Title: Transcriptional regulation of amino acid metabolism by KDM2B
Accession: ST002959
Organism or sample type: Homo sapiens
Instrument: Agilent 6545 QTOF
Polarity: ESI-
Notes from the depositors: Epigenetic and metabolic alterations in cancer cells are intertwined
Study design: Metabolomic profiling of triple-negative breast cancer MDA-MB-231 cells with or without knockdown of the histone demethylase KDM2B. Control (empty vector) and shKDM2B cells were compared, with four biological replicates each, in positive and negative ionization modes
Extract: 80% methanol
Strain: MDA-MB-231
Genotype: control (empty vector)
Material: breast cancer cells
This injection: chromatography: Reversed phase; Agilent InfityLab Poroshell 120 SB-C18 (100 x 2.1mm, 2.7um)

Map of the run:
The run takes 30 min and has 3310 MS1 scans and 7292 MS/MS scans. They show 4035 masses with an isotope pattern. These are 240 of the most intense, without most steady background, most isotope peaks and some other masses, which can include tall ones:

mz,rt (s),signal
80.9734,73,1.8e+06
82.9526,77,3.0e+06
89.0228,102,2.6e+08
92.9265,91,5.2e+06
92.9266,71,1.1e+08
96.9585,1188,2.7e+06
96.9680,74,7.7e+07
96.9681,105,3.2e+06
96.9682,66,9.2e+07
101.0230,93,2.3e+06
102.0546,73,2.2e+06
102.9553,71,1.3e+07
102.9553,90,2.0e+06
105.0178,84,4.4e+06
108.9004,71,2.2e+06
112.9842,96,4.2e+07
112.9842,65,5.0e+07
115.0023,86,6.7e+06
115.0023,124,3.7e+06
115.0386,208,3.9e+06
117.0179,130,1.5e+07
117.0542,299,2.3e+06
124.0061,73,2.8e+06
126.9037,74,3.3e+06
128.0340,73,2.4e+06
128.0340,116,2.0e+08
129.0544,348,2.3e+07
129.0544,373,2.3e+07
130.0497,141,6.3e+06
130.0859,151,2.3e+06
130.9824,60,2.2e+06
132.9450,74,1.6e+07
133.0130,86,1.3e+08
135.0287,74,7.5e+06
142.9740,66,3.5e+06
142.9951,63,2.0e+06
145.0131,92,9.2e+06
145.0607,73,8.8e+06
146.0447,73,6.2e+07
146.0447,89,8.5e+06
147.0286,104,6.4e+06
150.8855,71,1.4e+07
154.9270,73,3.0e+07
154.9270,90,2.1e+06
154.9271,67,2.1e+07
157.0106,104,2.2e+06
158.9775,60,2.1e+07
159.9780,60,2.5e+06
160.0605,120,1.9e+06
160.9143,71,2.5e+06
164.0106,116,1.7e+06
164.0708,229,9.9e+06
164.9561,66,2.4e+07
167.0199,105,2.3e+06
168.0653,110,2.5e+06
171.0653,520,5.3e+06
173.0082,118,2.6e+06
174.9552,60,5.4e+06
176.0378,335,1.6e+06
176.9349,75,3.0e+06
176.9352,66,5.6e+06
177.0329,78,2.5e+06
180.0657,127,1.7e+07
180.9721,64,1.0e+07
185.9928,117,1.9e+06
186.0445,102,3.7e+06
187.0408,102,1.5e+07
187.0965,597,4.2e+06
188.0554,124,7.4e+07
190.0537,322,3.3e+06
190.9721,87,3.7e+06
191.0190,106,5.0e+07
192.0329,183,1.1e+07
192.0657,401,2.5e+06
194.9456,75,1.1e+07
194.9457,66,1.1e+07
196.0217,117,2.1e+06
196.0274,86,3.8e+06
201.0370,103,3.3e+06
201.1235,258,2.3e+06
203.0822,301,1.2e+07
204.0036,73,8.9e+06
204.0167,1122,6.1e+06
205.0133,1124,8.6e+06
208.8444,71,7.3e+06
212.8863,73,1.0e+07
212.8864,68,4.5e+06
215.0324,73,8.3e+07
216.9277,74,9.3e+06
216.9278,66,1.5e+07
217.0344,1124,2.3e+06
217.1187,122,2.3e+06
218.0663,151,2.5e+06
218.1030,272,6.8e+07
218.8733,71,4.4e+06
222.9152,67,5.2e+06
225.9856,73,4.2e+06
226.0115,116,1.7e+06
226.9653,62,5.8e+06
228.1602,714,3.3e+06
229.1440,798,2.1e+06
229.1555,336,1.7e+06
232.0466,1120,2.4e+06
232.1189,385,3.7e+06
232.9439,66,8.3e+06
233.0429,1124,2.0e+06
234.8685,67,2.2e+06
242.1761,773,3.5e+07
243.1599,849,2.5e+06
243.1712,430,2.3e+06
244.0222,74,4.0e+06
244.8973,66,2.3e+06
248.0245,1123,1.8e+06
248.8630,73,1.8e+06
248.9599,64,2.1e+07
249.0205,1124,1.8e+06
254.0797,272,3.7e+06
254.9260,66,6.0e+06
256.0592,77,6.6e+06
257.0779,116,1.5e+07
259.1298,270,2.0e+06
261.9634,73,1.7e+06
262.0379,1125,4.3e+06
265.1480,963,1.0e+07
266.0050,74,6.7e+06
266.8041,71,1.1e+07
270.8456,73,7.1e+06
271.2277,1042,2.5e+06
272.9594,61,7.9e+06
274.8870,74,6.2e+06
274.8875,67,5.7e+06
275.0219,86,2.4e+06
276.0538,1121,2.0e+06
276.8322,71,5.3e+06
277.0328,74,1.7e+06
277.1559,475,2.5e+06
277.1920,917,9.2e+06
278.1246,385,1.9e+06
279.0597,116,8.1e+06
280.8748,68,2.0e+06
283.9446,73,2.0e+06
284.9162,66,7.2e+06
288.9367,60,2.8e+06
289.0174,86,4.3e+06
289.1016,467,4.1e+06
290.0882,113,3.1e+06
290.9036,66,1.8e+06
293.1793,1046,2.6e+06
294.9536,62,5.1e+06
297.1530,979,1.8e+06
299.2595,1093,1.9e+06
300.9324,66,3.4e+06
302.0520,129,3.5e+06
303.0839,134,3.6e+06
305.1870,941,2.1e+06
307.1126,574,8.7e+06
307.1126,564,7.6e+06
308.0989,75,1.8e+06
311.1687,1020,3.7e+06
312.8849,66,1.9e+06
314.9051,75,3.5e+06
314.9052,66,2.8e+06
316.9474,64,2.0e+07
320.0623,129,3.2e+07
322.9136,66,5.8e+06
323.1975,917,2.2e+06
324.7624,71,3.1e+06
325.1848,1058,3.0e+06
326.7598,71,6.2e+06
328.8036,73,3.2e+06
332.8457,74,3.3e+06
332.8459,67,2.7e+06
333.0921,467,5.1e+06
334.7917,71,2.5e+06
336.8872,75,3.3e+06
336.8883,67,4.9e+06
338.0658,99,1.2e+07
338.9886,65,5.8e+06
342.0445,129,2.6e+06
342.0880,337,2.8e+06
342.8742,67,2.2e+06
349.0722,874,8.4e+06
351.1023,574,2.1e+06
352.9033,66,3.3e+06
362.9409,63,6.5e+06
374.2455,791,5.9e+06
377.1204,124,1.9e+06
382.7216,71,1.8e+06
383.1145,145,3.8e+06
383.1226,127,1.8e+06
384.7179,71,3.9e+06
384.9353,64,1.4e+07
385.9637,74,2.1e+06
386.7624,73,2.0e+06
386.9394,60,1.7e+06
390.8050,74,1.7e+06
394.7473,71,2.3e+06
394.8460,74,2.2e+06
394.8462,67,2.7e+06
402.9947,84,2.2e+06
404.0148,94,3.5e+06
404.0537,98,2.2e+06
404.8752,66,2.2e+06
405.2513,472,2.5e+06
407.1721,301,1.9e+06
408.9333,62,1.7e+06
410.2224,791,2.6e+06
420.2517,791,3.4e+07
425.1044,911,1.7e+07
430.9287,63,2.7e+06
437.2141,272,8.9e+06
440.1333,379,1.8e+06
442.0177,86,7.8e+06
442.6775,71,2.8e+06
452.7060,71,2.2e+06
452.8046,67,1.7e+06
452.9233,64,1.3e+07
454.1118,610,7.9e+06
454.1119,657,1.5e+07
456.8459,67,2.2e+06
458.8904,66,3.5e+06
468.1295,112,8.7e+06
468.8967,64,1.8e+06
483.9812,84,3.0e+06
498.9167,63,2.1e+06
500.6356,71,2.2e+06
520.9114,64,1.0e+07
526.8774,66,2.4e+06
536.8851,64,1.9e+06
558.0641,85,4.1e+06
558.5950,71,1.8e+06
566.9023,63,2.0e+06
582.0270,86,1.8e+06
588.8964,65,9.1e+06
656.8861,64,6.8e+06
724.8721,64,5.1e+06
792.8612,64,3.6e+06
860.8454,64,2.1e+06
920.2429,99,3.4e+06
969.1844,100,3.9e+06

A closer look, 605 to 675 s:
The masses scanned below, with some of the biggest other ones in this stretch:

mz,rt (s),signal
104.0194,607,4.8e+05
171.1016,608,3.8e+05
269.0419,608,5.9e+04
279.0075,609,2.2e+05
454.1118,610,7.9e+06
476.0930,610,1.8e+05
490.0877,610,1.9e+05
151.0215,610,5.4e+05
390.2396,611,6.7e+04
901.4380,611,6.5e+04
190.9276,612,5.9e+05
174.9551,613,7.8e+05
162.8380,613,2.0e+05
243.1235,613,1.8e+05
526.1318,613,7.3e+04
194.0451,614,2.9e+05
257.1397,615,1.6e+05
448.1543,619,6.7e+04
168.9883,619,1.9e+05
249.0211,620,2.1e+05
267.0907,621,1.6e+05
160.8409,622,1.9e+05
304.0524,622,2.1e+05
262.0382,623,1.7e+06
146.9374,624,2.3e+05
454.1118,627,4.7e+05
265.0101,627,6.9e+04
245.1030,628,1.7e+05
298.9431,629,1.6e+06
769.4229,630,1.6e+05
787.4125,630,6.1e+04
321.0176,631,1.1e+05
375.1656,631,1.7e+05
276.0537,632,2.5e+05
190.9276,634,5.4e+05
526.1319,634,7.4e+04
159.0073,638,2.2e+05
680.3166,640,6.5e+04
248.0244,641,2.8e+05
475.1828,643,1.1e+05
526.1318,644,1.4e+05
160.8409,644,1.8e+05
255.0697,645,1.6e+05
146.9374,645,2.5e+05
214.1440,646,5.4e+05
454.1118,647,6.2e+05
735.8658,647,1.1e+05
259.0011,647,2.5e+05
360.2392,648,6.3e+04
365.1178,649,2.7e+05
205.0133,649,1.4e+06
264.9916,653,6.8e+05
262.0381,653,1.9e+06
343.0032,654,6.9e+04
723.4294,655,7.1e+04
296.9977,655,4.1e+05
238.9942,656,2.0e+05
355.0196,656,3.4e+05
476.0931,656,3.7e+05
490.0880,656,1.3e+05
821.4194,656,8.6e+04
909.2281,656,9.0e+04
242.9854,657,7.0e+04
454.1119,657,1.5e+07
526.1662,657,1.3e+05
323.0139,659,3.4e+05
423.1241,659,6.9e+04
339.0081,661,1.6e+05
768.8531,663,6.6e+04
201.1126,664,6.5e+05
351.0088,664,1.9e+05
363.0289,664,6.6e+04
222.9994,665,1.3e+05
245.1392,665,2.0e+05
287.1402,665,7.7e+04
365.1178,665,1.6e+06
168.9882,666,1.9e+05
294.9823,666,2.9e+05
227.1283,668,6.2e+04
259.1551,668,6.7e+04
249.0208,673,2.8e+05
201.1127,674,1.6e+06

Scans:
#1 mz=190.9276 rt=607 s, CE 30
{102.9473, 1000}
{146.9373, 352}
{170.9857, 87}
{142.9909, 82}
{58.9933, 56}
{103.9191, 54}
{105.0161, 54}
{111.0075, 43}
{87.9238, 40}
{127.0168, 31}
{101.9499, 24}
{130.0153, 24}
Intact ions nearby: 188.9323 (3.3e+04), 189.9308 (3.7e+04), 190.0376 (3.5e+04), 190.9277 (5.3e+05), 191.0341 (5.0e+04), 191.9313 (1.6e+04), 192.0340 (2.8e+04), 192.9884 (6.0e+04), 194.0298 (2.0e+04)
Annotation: Likely inorganic or metal-containing ion. Confidence 0.80.

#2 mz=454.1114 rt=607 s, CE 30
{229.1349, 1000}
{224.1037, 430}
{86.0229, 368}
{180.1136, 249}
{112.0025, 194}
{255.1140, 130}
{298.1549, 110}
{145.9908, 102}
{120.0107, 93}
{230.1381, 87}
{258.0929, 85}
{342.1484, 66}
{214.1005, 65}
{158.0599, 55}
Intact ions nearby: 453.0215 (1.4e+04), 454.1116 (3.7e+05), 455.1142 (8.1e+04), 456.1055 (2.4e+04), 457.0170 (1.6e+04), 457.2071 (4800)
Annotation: Best ion formula, uncertain: C19H24N3O6S2-.

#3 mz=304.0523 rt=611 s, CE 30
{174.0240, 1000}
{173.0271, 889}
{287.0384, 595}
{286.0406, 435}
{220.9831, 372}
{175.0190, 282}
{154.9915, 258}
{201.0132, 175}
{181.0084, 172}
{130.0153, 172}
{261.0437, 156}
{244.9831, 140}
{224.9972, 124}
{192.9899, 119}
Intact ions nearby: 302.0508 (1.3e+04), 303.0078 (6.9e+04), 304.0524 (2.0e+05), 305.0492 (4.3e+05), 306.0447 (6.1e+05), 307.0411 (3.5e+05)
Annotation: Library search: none. Formula: undetermined. Losses from the precursor: H2O to 286.0406, HNCO to 261.0437.

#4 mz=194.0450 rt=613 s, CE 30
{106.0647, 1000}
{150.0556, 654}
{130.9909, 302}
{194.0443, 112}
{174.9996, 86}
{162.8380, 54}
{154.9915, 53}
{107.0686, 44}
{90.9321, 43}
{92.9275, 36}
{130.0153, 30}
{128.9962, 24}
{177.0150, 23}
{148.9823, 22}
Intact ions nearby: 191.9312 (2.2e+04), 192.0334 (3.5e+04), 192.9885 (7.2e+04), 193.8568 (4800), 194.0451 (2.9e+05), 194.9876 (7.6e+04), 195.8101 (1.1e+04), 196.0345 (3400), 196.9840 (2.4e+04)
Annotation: C9H8NO4-; most likely C9H9NO4 as [M-H]-. No structure assigned. Confidence 0.89.
Annotated peaks:
  194.0443 = precursor
  150.0556 = C8H8NO2-
  106.0647 = C7H8N-

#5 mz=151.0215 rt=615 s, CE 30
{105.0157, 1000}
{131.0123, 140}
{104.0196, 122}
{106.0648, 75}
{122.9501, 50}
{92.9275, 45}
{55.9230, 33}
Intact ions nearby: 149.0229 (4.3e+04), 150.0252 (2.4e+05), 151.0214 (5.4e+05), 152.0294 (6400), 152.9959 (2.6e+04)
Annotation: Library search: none. Formula: undetermined. Losses from the precursor: CH2O2 to 105.0157.

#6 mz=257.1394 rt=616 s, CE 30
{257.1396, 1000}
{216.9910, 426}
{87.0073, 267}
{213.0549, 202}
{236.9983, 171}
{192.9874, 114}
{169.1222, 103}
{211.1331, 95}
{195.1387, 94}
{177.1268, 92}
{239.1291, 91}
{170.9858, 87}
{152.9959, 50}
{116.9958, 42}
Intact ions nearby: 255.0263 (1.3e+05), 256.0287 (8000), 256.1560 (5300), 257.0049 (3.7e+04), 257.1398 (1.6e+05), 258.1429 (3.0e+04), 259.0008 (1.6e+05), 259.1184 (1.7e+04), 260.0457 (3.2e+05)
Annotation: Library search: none. Formula: undetermined. Losses from the precursor: CH2O2 to 211.1331.

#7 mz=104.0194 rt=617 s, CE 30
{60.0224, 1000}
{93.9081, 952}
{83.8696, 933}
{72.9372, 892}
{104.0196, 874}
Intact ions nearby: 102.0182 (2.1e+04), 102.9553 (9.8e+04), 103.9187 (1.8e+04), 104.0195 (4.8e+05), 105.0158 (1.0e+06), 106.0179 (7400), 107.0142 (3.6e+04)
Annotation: Likely inorganic or metal-containing ion. Confidence 0.65.

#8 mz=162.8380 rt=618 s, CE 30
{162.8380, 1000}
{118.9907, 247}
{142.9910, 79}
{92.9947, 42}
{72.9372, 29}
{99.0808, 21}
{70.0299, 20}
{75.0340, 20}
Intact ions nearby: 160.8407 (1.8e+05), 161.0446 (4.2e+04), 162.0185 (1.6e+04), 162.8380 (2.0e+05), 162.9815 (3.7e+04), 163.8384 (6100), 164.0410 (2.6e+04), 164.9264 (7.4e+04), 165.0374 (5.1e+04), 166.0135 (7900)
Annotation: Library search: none. Formula: undetermined.

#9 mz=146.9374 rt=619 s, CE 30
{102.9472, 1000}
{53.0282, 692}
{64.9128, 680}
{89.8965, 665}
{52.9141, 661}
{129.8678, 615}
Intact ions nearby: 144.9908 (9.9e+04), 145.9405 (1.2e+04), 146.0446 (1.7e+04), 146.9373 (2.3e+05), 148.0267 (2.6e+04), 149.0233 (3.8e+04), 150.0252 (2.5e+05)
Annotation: Likely inorganic or metal-containing ion. Confidence 0.65.

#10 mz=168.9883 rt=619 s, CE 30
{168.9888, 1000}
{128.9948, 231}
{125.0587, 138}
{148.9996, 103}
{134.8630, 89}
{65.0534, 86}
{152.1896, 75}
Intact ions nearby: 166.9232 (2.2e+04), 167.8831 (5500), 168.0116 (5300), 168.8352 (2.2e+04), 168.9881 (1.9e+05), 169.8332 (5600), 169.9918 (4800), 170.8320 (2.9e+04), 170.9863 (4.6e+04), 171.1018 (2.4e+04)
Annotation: Likely inorganic or metal-containing ion. This scan alone may not settle the call. Confidence 0.78.

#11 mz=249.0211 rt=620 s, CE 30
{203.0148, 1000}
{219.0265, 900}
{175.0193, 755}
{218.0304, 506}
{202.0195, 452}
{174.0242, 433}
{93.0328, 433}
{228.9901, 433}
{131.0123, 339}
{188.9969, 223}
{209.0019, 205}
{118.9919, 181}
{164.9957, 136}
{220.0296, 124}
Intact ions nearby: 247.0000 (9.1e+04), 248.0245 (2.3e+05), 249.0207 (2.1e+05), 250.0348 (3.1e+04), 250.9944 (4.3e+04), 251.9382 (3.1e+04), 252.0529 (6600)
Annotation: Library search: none. Formula: undetermined. Losses from the precursor: CH2O2 to 203.0148, C2H2O3 to 175.0193.

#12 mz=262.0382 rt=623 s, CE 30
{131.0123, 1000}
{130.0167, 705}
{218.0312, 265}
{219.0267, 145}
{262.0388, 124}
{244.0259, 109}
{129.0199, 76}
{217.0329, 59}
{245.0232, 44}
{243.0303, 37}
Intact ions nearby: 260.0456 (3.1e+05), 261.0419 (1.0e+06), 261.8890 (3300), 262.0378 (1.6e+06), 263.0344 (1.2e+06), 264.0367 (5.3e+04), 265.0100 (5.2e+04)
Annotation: Likely metal adduct ion. Confidence 0.60.

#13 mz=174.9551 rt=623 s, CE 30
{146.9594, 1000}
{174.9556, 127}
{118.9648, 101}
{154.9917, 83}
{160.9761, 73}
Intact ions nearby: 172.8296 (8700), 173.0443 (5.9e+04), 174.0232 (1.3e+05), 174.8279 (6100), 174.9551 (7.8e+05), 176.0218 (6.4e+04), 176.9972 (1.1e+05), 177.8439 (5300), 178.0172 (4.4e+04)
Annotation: Reads as calcium adduct ion (CaC3H3O6-). This scan alone may not settle the call. Confidence 0.81.

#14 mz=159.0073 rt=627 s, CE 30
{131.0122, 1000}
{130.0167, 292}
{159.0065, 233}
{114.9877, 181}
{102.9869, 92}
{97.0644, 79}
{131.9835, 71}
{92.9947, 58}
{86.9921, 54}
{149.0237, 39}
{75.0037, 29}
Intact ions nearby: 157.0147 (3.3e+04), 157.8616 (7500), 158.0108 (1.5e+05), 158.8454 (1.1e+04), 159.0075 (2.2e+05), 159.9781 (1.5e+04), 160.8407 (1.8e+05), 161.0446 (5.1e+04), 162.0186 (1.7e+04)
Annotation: C9H3O3-; most likely C9H4O3 as [M-H]-. No structure assigned. Confidence 0.84.

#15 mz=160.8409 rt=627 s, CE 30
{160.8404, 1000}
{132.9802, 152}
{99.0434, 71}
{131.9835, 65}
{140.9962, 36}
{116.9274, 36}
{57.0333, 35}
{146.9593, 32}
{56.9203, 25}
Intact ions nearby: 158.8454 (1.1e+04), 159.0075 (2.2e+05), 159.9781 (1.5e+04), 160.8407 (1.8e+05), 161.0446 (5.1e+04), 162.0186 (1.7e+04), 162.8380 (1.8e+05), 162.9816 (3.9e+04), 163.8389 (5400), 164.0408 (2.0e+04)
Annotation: Likely inorganic or metal-containing ion. This scan alone may not settle the call. Confidence 0.78.

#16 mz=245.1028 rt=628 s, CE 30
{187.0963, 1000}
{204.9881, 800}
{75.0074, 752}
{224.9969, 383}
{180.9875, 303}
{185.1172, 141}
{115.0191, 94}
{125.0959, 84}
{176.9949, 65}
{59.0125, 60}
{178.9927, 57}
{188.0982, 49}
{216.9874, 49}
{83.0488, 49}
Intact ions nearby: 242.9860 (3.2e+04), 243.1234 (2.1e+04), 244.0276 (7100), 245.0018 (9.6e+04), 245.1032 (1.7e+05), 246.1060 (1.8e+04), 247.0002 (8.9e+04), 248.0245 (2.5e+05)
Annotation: Best ion formula, uncertain: C11H17O6-. Confidence 0.84.
Annotated peaks:
  187.0963 = C9H15O4-
  125.0959 = C8H13O-
  83.0488 = C5H7O-
  75.0074 = C2H3O3-
  59.0125 = C2H3O2-

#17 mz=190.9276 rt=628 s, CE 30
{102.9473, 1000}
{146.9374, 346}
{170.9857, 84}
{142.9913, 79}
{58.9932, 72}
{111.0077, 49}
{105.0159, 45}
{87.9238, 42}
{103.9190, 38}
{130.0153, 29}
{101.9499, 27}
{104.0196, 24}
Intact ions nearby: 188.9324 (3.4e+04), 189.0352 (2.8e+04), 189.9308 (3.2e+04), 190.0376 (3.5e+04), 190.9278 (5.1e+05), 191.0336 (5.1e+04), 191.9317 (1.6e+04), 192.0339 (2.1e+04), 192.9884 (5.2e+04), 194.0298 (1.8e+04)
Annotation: Likely inorganic or metal-containing ion. Confidence 0.80.

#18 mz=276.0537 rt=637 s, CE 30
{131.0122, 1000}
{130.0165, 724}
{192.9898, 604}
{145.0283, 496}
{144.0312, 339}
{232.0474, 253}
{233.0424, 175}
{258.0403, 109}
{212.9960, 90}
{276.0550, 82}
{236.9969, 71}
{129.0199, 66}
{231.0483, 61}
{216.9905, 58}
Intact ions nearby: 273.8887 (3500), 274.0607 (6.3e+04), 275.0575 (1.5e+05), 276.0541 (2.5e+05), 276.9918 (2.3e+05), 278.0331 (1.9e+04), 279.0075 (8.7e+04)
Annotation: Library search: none. Formula: undetermined. Losses from the precursor: H2O to 258.0403.

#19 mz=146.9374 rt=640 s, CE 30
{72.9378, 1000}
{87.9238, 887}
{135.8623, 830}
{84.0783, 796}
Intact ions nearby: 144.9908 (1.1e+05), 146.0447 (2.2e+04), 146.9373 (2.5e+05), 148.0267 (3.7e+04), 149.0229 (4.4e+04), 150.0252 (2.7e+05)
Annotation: Likely inorganic or metal-containing ion. Confidence 0.65.

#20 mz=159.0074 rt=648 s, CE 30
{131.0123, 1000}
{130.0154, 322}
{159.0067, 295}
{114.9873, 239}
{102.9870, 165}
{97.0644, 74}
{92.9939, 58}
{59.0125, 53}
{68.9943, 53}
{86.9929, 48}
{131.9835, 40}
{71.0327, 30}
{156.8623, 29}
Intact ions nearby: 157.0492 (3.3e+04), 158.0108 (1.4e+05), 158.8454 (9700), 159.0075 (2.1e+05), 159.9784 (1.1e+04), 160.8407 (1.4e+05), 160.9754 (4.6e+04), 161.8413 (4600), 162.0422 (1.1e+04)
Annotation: C9H3O3-; most likely C9H4O3 as [M-H]-. No structure assigned. Confidence 0.83.

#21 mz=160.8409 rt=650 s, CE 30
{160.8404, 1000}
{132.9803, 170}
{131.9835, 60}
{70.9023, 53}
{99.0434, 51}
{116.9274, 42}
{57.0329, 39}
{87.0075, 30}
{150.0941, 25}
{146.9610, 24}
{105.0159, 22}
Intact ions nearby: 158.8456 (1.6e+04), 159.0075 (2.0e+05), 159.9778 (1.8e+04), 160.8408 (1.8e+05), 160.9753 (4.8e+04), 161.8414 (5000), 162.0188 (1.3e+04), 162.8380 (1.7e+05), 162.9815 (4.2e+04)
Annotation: Likely inorganic or metal-containing ion. Confidence 0.80.

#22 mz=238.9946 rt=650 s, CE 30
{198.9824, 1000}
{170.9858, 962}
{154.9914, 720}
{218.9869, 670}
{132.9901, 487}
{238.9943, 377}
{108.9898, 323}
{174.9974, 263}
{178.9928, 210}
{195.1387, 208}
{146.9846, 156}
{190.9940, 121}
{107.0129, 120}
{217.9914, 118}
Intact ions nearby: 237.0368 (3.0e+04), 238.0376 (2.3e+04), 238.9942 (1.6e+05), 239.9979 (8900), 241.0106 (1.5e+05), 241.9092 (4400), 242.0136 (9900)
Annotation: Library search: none. Formula: undetermined. Losses from the precursor: HF to 218.9869.

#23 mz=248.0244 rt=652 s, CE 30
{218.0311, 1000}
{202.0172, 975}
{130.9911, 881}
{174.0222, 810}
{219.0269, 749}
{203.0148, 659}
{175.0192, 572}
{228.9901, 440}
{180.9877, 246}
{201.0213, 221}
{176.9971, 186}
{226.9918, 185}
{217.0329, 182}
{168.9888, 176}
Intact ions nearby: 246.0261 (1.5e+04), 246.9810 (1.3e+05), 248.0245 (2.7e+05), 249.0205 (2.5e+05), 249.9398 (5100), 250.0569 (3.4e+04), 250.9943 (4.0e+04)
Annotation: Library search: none. Formula: undetermined. Losses from the precursor: CH2O2 to 202.0172, C2H2O3 to 174.0222.

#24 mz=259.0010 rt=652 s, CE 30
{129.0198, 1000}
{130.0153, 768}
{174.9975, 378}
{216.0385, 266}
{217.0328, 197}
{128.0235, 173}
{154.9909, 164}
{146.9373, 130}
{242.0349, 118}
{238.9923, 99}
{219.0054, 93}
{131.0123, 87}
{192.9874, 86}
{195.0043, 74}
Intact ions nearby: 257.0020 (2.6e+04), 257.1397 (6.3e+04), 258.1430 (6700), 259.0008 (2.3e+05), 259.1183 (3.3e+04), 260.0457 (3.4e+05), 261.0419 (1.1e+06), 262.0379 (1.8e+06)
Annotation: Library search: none. Formula: undetermined.

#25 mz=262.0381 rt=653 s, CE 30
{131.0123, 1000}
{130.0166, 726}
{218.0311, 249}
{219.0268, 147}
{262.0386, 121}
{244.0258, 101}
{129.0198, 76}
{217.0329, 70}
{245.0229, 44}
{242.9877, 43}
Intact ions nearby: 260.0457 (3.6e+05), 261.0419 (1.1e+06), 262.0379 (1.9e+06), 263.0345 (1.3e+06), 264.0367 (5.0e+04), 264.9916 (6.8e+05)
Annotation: Likely metal adduct ion. Confidence 0.60.

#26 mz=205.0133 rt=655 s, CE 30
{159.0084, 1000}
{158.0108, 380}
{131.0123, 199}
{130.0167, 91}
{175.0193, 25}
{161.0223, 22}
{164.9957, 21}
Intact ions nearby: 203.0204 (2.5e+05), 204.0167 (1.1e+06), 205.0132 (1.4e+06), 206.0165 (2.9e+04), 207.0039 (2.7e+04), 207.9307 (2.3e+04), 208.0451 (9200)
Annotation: Best ion formula, uncertain: C10H5O5-. Another ion of the same compound would help confirm this. Confidence 0.54.

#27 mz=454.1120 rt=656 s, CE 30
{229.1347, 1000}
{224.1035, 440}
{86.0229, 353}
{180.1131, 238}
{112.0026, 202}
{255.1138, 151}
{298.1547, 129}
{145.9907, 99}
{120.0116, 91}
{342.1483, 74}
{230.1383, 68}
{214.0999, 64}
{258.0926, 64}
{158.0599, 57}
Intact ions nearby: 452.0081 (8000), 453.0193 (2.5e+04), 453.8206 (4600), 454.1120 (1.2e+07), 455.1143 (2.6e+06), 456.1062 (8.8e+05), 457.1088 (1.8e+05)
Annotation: Best ion formula, uncertain: C19H24N3O6S2-.

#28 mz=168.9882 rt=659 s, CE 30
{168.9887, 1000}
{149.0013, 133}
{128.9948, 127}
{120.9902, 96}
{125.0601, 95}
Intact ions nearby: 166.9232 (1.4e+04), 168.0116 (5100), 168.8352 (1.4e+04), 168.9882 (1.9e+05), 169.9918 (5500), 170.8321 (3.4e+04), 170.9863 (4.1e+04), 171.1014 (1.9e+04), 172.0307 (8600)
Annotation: Likely inorganic or metal-containing ion. This scan alone may not settle the call. Confidence 0.78.

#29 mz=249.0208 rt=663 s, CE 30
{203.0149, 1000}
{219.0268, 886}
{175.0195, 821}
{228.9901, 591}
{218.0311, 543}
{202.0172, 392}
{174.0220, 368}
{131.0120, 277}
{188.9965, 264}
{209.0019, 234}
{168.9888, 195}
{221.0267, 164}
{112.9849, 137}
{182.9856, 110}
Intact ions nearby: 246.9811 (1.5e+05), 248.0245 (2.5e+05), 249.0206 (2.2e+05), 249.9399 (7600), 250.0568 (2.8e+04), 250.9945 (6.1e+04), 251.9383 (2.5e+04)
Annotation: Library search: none. Formula: undetermined. Losses from the precursor: CH2O2 to 203.0149, C2H2O3 to 175.0195.

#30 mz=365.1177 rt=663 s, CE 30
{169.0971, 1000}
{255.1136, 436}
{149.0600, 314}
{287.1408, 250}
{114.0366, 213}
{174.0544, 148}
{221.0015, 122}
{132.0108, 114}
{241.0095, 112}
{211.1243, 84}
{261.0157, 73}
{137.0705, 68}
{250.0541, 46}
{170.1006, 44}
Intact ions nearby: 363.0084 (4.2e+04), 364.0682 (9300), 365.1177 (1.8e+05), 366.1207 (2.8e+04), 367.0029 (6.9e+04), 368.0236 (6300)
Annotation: [M-H]- of C17H22N2O5S; best candidate, uncertain: COC(=O)C(NC(=O)Cc1ccccc1)C1NC(C(=O)O)C(C)(C)S1. Confidence 0.54. Class: Carboxylic acids and derivatives.
Ranked candidates for C17H22N2O5S [M-H]-:
  COC(=O)C(NC(=O)Cc1ccccc1)C1NC(C(=O)O)C(C)(C)S1 54%
  COC(=O)C(=CNC(C(=O)O)C(C)(C)S)NC(=O)Cc1ccccc1 6%
  other 40%
Annotated peaks:
  221.0015 = C9H5N2O3S-
  174.0544 = C10H8NO2-
  169.0971 = C8H13N2O2-
  149.0600 = C9H9O2-
  137.0705 = C7H9N2O-
  132.0108 = C4H6NO2S-
  114.0366 = C5H8NS-

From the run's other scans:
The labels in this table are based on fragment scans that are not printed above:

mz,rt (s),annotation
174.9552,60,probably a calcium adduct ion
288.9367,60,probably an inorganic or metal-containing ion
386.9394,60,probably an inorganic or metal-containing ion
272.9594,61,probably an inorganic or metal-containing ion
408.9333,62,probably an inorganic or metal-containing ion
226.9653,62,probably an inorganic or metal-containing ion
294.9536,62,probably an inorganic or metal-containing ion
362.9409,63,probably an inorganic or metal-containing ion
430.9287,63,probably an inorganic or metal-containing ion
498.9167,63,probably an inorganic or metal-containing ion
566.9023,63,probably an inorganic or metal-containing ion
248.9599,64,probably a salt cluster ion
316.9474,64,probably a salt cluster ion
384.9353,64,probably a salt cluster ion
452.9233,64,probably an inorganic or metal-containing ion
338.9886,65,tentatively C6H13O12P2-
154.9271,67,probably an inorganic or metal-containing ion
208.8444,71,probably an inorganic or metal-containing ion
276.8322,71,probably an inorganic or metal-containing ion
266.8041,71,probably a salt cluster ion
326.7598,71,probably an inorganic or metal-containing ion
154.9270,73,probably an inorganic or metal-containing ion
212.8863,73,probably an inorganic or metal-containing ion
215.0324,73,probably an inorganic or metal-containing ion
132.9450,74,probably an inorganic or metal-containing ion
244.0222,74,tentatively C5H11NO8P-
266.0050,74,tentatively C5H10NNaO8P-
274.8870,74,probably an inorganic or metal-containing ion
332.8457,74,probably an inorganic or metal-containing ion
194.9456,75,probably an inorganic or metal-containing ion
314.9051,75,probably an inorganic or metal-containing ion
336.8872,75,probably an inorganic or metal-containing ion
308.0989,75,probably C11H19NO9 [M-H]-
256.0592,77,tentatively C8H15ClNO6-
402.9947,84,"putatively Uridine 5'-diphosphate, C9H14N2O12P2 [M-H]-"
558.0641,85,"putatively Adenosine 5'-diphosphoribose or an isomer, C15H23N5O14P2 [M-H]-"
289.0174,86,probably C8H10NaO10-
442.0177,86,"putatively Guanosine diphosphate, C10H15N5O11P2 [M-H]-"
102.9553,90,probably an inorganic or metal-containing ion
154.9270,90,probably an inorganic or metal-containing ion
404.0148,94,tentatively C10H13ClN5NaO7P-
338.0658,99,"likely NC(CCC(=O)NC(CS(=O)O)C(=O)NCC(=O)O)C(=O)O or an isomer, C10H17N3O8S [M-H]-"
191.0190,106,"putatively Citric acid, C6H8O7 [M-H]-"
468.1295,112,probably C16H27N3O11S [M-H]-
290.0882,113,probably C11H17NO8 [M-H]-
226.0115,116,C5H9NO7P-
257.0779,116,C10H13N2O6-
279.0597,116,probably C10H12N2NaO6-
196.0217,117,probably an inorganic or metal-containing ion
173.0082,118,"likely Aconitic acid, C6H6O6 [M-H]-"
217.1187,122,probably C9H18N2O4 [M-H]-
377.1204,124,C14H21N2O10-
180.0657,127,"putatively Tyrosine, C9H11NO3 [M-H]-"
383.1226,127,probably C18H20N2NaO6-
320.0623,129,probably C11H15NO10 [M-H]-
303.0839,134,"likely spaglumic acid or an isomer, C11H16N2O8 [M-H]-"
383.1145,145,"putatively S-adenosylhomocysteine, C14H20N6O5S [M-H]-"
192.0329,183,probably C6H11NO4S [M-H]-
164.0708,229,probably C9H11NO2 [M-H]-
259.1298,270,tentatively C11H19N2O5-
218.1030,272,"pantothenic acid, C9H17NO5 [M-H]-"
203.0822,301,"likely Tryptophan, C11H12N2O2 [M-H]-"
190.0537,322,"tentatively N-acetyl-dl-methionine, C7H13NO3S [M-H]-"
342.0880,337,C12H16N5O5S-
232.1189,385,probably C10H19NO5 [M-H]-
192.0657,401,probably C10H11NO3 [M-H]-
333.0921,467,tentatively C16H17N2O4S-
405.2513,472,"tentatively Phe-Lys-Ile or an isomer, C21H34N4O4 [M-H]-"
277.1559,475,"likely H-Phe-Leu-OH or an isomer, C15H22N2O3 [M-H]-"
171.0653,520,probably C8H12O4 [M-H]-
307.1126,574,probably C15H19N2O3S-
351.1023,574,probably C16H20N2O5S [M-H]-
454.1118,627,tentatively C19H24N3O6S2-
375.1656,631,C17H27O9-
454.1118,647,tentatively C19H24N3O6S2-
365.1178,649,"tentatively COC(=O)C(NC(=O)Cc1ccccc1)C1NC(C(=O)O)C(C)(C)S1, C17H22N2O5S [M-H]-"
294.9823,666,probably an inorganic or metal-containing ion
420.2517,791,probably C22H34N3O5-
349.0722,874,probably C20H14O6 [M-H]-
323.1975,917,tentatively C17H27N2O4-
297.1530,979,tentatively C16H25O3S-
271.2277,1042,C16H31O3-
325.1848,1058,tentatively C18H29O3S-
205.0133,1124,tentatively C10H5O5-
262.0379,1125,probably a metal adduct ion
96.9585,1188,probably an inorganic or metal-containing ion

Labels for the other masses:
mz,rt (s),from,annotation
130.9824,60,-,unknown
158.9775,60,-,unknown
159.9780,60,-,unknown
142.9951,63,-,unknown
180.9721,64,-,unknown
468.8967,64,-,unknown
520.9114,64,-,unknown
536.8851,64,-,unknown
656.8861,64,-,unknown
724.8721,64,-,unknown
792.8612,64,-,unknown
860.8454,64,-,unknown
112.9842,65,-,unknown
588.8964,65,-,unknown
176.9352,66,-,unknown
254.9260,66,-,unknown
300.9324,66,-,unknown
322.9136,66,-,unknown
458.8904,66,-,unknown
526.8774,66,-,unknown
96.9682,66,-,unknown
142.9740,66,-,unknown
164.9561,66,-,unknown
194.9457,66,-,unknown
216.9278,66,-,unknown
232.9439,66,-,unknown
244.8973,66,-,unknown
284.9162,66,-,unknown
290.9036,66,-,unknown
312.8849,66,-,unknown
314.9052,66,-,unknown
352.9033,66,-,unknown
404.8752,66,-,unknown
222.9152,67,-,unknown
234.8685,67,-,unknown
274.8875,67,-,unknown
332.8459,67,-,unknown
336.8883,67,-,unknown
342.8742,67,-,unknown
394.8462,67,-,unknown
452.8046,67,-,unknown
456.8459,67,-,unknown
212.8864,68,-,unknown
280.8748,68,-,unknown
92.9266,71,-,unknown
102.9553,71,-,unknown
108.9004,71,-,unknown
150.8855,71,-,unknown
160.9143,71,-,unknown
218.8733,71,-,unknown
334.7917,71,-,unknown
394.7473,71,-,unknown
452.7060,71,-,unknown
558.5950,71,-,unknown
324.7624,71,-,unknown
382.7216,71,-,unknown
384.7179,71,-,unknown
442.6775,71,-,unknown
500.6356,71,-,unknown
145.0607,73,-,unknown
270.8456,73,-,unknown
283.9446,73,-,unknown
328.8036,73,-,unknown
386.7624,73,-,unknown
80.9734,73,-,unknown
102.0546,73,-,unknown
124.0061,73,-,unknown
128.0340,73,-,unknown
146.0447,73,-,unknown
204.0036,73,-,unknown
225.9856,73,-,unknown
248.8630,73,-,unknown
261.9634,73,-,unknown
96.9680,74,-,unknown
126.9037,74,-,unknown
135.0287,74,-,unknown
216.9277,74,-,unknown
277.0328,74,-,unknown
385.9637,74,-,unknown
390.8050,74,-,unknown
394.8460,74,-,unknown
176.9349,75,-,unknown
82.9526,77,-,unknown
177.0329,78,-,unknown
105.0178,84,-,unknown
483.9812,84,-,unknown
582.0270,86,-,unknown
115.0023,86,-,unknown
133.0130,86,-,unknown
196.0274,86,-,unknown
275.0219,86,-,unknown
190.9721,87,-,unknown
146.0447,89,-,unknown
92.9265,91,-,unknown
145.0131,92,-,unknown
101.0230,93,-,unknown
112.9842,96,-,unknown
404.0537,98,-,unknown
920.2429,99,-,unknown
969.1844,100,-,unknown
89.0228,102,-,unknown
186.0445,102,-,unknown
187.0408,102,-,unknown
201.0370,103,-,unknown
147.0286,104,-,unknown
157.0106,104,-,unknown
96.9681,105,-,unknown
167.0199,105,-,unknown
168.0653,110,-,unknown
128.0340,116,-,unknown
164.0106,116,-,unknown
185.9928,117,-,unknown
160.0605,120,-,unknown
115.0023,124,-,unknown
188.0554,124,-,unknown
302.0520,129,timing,probably [M-H-H2O]- of the molecule that gives 320.0623 (C11H15NO10)
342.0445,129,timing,probably [M+Na-2H]- of the molecule that gives 320.0623 (C11H15NO10)
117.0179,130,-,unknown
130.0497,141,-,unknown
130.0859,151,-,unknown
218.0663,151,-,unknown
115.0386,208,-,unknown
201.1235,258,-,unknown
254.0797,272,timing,probably [M+Cl]- of the molecule that gives 218.1030 (pantothenic acid)
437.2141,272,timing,probably [2M-H]- of the molecule that gives 218.1030 (pantothenic acid)
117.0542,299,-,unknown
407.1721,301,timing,probably [2M-H]- of the molecule that gives 203.0822 (likely Tryptophan)
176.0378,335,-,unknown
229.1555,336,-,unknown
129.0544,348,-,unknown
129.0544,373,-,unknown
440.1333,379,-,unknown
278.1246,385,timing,probably [M+HCOO]- of the molecule that gives 232.1189 (C10H19NO5)
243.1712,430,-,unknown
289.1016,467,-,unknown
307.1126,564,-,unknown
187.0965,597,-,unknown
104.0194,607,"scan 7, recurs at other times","probably an inorganic or metal-containing ion (perhaps background, or a peak's tail)"
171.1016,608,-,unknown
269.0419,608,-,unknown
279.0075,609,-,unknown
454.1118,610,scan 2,"tentatively C19H24N3O6S2-, which with 490.0877 and 476.0930 fits [M-H]- of C19H25N3O6S2"
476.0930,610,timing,probably [M+Na-2H]- of the molecule that gives 454.1118 (tentatively C19H25N3O6S2)
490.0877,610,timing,probably [M+Cl]- of the molecule that gives 454.1118 (tentatively C19H25N3O6S2)
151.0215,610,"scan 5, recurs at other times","unknown (perhaps background, or a peak's tail)"
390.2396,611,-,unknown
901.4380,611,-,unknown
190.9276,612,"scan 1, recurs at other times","probably an inorganic or metal-containing ion (perhaps background, or a peak's tail)"
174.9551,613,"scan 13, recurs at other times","probably a calcium adduct ion (perhaps background, or a peak's tail)"
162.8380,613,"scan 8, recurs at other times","unknown (perhaps background, or a peak's tail)"
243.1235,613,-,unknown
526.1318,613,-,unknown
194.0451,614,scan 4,probably C9H9NO4 [M-H]-
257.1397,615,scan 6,unknown
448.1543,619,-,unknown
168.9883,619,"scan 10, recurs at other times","probably an inorganic or metal-containing ion (perhaps background, or a peak's tail)"
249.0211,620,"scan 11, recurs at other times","unknown (perhaps background, or a peak's tail)"
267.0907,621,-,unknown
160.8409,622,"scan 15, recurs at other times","probably an inorganic or metal-containing ion (perhaps background, or a peak's tail)"
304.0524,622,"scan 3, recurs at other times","unknown (perhaps background, or a peak's tail)"
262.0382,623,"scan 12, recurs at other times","probably a metal adduct ion (perhaps background, or a peak's tail)"
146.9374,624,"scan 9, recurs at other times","probably an inorganic or metal-containing ion (perhaps background, or a peak's tail)"
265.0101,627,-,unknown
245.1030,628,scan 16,tentatively C11H17O6-
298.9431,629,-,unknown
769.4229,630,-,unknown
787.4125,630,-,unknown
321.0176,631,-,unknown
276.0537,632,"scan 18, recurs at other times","unknown (perhaps background, or a peak's tail)"
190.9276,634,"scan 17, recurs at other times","probably an inorganic or metal-containing ion (perhaps background, or a peak's tail)"
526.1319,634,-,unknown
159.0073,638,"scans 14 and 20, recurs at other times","probably C9H4O3 [M-H]- (perhaps background, or a peak's tail)"
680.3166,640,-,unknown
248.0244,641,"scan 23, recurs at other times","unknown (perhaps background, or a peak's tail)"
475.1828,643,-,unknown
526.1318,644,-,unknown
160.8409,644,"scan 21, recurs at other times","probably an inorganic or metal-containing ion (perhaps background, or a peak's tail)"
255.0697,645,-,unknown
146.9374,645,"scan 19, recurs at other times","probably an inorganic or metal-containing ion (perhaps background, or a peak's tail)"
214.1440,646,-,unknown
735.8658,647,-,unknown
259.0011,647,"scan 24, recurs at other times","unknown (perhaps background, or a peak's tail)"
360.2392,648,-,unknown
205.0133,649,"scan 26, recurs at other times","tentatively C10H5O5- (perhaps background, or a peak's tail)"
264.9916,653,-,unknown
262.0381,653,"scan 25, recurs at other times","probably a metal adduct ion (perhaps background, or a peak's tail)"
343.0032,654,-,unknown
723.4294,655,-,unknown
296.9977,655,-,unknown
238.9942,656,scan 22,unknown
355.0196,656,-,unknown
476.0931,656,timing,probably [M+Na-2H]- of the molecule that gives 454.1119 (tentatively C19H25N3O6S2)
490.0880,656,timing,probably [M+Cl]- of the molecule that gives 454.1119 (tentatively C19H25N3O6S2)
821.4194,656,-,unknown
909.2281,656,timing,probably [2M-H]- of the molecule that gives 454.1119 (tentatively C19H25N3O6S2)
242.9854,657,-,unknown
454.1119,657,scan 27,"tentatively C19H24N3O6S2-, which with 490.0880, 476.0931 and 909.2281 fits [M-H]- of C19H25N3O6S2"
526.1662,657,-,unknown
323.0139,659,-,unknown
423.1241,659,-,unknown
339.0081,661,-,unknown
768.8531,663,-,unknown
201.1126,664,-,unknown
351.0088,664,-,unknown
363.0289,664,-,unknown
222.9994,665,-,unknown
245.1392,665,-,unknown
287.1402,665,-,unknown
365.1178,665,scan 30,"tentatively COC(=O)C(NC(=O)Cc1ccccc1)C1NC(C(=O)O)C(C)(C)S1, C17H22N2O5S [M-H]-"
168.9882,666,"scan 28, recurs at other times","probably an inorganic or metal-containing ion (perhaps background, or a peak's tail)"
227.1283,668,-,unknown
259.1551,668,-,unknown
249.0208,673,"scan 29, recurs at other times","unknown (perhaps background, or a peak's tail)"
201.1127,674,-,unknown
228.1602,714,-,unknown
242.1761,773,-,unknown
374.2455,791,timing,probably [M-H]- of the molecule that gives 420.2517 (C21H33N3O3)
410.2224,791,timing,probably [M+Cl]- of the molecule that gives 420.2517 (C21H33N3O3)
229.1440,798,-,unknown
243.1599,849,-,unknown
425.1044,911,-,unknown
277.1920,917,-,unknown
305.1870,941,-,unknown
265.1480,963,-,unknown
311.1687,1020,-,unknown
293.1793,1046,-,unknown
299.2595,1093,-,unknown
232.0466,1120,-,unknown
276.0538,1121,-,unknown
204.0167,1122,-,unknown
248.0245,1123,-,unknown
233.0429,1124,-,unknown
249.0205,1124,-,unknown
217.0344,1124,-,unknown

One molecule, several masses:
- At 129 s, 3 masses probably come from one molecule, C11H15NO10: 320.0623 [M-H]-, 342.0445 [M+Na-2H]- and 302.0520 [M-H-H2O]-.
- At 272 s, 3 masses probably come from one molecule, pantothenic acid (C9H17NO5): 218.1030 [M-H]-, 254.0797 [M+Cl]- and 437.2141 [2M-H]-.
- At 301 s, 2 masses probably come from one molecule, likely Tryptophan (C11H12N2O2): 203.0822 [M-H]- and 407.1721 [2M-H]-.
- At 385 s, 2 masses probably come from one molecule, C10H19NO5: 232.1189 [M-H]- and 278.1246 [M+HCOO]-.
- At 610 s, 3 masses probably come from one molecule, C19H25N3O6S2: 454.1118 [M-H]-, 490.0877 [M+Cl]- and 476.0930 [M+Na-2H]-.
- At 657 s, 4 masses probably come from one molecule, C19H25N3O6S2: 454.1119 [M-H]-, 490.0880 [M+Cl]-, 476.0931 [M+Na-2H]- and 909.2281 [2M-H]-.
- At 791 s, 3 masses probably come from one molecule, C21H33N3O3: 420.2517 [M+HCOO]-, 374.2455 [M-H]- and 410.2224 [M+Cl]-.